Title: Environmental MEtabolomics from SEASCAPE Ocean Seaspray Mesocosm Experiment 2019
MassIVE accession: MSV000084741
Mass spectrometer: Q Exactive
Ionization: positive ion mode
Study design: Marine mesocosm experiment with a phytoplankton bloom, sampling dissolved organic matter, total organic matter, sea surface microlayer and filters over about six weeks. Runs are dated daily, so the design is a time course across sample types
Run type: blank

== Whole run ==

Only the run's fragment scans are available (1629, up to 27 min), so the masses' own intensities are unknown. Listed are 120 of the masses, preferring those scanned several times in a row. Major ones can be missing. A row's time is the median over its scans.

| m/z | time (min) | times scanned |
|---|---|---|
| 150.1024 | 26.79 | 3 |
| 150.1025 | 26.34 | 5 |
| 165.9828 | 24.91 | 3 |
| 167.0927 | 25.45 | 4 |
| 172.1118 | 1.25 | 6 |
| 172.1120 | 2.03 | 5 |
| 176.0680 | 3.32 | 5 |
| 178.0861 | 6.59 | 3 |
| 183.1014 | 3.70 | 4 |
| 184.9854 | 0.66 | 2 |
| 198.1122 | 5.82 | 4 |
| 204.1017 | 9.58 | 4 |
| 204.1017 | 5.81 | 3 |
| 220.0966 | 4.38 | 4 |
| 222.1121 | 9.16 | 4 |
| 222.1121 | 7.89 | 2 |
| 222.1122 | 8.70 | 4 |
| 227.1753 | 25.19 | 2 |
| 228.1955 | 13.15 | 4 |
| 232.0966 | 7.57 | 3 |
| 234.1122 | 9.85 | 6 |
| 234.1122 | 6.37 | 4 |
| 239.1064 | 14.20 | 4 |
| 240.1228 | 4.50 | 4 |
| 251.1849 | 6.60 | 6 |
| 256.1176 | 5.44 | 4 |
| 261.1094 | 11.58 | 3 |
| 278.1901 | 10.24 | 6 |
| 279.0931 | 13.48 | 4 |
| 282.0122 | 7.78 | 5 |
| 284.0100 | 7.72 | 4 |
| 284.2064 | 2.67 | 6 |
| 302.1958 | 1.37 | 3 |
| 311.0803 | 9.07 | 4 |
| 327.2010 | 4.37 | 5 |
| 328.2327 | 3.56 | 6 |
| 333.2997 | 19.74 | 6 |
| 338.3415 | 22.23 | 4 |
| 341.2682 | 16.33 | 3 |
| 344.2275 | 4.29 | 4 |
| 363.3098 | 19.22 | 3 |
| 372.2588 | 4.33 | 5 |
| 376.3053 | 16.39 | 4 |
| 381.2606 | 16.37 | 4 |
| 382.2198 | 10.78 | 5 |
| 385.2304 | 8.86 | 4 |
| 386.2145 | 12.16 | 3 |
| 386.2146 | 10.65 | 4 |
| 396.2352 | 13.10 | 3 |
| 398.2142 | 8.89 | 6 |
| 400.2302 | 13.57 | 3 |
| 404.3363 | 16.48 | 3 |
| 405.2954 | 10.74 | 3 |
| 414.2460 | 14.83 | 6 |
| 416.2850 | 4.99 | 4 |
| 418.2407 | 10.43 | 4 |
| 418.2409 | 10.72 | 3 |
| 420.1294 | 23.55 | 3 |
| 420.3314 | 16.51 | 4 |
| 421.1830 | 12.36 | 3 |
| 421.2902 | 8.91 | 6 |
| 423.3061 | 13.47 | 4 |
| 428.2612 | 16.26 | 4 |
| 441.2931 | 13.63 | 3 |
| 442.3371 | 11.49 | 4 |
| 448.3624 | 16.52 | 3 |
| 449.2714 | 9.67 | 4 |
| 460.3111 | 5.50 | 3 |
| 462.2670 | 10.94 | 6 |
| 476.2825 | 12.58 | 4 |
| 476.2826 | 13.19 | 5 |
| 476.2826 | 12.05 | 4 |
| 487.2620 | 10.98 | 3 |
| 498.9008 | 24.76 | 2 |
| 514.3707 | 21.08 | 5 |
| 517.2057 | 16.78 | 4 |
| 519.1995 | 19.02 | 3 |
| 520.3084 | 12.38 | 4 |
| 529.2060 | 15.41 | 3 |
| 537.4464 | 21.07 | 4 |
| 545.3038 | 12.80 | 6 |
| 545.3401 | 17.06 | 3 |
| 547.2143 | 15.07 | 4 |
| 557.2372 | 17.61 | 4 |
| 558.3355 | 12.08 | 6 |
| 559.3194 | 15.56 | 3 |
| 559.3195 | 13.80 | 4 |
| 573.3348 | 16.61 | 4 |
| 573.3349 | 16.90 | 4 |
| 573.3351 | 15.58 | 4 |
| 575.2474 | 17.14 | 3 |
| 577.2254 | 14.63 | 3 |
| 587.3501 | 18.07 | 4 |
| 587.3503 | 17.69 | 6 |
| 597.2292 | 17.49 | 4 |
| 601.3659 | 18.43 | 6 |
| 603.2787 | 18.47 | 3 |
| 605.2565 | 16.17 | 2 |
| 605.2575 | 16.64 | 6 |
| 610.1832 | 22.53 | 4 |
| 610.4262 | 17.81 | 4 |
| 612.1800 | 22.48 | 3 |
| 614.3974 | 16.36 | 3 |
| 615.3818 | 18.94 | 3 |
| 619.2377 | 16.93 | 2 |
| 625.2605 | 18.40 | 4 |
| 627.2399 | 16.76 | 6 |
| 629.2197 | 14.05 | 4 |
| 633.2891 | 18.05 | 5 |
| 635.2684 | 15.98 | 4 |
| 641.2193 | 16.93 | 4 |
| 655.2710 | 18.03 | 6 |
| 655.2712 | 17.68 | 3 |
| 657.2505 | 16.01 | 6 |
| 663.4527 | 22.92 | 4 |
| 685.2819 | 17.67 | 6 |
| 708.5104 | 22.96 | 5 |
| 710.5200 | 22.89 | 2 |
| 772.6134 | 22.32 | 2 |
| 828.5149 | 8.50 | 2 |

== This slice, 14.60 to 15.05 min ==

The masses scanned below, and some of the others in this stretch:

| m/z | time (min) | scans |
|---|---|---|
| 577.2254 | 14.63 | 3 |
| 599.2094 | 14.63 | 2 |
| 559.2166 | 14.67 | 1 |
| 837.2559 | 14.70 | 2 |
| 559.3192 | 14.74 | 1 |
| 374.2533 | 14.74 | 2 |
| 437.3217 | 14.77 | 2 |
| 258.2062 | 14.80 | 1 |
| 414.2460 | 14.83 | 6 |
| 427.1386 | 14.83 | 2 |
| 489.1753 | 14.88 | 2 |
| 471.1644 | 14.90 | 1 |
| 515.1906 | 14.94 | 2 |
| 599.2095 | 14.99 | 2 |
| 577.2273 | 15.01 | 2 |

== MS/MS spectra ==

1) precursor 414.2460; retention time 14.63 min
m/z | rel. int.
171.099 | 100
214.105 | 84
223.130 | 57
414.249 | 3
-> Tentative formulas, best first: C19H37NNaO7+ 0.47. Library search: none.

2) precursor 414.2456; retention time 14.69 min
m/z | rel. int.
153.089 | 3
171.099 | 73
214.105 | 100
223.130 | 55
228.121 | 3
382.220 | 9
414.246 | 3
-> Tentative formulas, best first: C19H37NNaO7+ 0.55. Top candidate: [M+Na]+ of C19H37NO7. If C19H37NNaO7+: fragments: 382.220 C18H33NNaO6+, 223.130 C11H20NaO3+, 214.105 C8H17NNaO4+, 171.099 C7H16NaO3+. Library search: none.

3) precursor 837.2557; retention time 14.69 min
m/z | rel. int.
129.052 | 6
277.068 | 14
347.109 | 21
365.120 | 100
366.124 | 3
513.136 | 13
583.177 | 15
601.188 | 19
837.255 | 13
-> C40H46NaO18+; most likely C40H46O18 as [M+Na]+. No structure assigned.
Structure candidates for C40H46O18 [M+Na]+, most likely first: O=C(OCCOCCO)c1ccccc1C(=O)OCCOCCOC(=O)c1ccccc1C(=O)OCCOCCOC(=O)c1ccccc1C(=O)OCCOCCO (in silico) 0.14; COCC(O)COC(=O)c1ccccc1C(=O)OCCOCCOC(=O)c1ccccc1C(=O)OCCOCCOC(=O)c1ccccc1C(=O)OCC(O)COC (in silico) 0.04; something else 0.82
Assigned peaks: 837.255 C40H46NaO18+ precursor; 601.188 C28H34NaO13+; 583.177 C28H32NaO12+; 513.136 C24H26NaO11+; 365.120 C16H22NaO8+; 347.109 C16H20NaO7+; 277.068 C12H14NaO6+; 129.052 C4H10NaO3+

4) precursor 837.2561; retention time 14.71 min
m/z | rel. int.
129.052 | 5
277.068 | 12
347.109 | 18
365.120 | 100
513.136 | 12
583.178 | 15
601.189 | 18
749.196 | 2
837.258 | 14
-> C40H46NaO18+; most likely C40H46O18 as [M+Na]+. No structure assigned.
Structure candidates for C40H46O18 [M+Na]+, most likely first: O=C(OCCOCCO)c1ccccc1C(=O)OCCOCCOC(=O)c1ccccc1C(=O)OCCOCCOC(=O)c1ccccc1C(=O)OCCOCCO (in silico) 0.14; COCC(O)COC(=O)c1ccccc1C(=O)OCCOCCOC(=O)c1ccccc1C(=O)OCCOCCOC(=O)c1ccccc1C(=O)OCC(O)COC (in silico) 0.04; something else 0.82
Assigned peaks: 837.258 C40H46NaO18+ precursor; 583.178 C28H32NaO12+; 365.120 C16H22NaO8+; 347.109 C16H20NaO7+; 277.068 C12H14NaO6+; 129.052 C4H10NaO3+

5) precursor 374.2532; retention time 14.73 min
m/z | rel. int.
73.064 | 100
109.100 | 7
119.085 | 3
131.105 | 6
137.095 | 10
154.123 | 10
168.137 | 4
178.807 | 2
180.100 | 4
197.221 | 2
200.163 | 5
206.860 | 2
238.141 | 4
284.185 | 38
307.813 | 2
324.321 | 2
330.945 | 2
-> C19H36NO6+; most likely C19H35NO6 as [M+H]+. No structure assigned.
Assigned peaks: 284.185 C15H26NO4+ loss of C4H10O2; 154.123 C9H16NO+; 137.095 C9H13O+; 109.100 C8H13+; 73.064 C4H9O+

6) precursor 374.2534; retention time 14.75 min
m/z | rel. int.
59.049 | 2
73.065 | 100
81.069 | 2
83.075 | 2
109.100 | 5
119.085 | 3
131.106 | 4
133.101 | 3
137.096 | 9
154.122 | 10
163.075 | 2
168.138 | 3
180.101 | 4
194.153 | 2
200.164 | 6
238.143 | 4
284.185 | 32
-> C19H36NO6+; most likely C19H35NO6 as [M+H]+. No structure assigned.
Assigned peaks: 284.185 C15H26NO4+ loss of C4H10O2; 200.164 C11H22NO2+; 154.122 C9H16NO+; 137.096 C9H13O+; 131.106 C7H15O2+; 109.100 C8H13+; 73.065 C4H9O+

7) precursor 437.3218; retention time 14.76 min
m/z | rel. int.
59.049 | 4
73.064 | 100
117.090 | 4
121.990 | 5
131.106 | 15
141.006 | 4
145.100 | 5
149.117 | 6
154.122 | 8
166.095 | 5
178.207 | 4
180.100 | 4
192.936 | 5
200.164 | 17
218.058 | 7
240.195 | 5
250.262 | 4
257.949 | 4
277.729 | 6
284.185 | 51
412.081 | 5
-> Fragments with one fitting formula: 154.122 C9H16NO+, 149.117 C7H17O3+, 131.106 C7H15O2+, 73.064 C4H9O+. Formula: undetermined. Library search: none.

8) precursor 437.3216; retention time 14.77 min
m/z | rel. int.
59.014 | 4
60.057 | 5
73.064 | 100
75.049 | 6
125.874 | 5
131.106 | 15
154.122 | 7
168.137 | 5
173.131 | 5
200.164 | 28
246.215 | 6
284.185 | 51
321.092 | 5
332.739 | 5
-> Fragments with one fitting formula: 131.106 C7H15O2+, 73.064 C4H9O+. Tentative formulas, best first: C21H45N2O7+ 0.16. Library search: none.

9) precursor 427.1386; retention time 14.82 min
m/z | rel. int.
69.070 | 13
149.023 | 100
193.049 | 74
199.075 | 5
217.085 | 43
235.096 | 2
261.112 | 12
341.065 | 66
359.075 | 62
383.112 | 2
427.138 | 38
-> Tentative composition C23H23O8+.
Assigned peaks: 427.138 C23H23O8+ precursor; 359.075 C18H15O8+ loss of C5H8; 341.065 C18H13O7+ loss of C5H10O; 261.112 C15H17O4+; 217.085 C13H13O3+; 199.075 C13H11O2+; 193.049 C10H9O4+; 149.023 C8H5O3+; 69.070 C5H9+

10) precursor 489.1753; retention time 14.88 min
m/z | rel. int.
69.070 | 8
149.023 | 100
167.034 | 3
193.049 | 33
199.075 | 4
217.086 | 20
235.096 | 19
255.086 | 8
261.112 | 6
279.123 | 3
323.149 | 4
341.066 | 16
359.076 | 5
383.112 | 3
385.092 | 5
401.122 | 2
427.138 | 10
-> Composition C25H29O10+; not identified further.
Assigned peaks: 427.138 C23H23O8+ loss of C2H6O2; 385.092 C20H17O8+; 359.076 C18H15O8+; 341.066 C18H13O7+; 323.149 C17H23O6+; 261.112 C15H17O4+; 255.086 C12H15O6+; 235.096 C13H15O4+; 217.086 C13H13O3+; 193.049 C10H9O4+; 149.023 C8H5O3+; 69.070 C5H9+

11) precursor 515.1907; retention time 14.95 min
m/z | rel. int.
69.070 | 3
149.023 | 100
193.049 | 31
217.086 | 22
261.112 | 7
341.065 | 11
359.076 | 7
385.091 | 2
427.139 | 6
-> Tentative composition C27H31O10+.
Assigned peaks: 427.139 C23H23O8+ loss of C4H8O2; 359.076 C18H15O8+; 341.065 C18H13O7+; 261.112 C15H17O4+; 217.086 C13H13O3+; 193.049 C10H9O4+; 149.023 C8H5O3+

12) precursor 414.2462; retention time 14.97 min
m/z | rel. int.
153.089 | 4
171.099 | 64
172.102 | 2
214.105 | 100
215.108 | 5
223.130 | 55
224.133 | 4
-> Tentative formulas, best first: C19H37NNaO7+ 0.27. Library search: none.

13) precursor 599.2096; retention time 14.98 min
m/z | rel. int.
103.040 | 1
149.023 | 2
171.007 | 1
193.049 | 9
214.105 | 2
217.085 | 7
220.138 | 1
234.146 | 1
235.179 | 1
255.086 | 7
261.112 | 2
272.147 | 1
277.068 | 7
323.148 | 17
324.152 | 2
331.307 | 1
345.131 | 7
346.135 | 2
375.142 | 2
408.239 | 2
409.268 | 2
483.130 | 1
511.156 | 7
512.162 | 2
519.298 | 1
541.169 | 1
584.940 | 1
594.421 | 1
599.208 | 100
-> C29H36NaO12+; most likely C29H36O12 as [M+Na]+. No structure assigned.
Structure candidates for C29H36O12 [M+Na]+, most likely first: CC(C)(COC(=O)c1ccc(C(=O)OCCOCCO)cc1)COC(=O)c1ccc(C(=O)OCCOCCO)cc1 (in silico) 0.16; something else 0.84
Assigned peaks: 599.208 C29H36NaO12+ precursor; 511.156 C25H28NaO10+ loss of C4H8O2; 345.131 C17H22NaO6+; 323.148 C17H23O6+; 277.068 C12H14NaO6+; 261.112 C15H17O4+; 255.086 C12H15O6+; 217.085 C13H13O3+; 193.049 C10H9O4+; 149.023 C8H5O3+

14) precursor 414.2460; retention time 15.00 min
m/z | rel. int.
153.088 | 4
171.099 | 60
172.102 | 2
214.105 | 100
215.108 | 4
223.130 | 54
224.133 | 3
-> Tentative formulas, best first: C19H37NNaO7+ 0.39. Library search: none.

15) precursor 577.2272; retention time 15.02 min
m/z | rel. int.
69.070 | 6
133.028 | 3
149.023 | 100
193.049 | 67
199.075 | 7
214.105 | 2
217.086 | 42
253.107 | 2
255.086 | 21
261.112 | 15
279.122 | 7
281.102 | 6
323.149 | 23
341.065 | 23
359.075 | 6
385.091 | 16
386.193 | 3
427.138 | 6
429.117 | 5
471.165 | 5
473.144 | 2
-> Elutes with scan 13, and together they fit one molecule, C29H36O12, as [M+Na]+ there and [M+H]+ here. That would make the ion C29H37O12+.
Assigned peaks: 471.165 C25H27O9+; 429.117 C22H21O9+; 427.138 C23H23O8+; 385.091 C20H17O8+; 359.075 C18H15O8+; 341.065 C18H13O7+; 323.149 C17H23O6+; 281.102 C14H17O6+; 279.122 C15H19O5+; 261.112 C15H17O4+; 255.086 C12H15O6+; 217.086 C13H13O3+; 199.075 C13H11O2+; 193.049 C10H9O4+; 149.023 C8H5O3+; 69.070 C5H9+

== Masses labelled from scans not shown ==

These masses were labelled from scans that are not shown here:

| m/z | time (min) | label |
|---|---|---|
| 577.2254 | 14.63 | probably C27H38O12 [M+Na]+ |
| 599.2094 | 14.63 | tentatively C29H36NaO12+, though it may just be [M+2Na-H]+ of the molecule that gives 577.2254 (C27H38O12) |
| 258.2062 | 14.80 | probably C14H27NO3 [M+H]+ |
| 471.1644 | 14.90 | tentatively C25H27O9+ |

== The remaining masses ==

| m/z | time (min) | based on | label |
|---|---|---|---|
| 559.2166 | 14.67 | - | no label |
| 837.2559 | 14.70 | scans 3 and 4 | probably C40H46O18 [M+Na]+ |
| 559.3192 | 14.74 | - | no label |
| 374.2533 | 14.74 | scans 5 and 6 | probably C19H35NO6 [M+H]+ |
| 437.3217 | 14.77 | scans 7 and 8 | no label |
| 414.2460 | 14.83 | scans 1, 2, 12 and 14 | no label |
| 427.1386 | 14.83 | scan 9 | tentatively C23H23O8+ |
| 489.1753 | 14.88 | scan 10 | C25H29O10+ |
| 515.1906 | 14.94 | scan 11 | tentatively C27H31O10+ |
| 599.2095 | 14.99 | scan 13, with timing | probably [M+Na]+ of the molecule that gives 577.2273 (C29H36O12) |
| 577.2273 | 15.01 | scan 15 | probably C29H36O12 [M+H]+ |

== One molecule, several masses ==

- At 15.01 min, 2 masses probably come from one molecule, C29H36O12: 577.2273 [M+H]+ and 599.2095 [M+Na]+.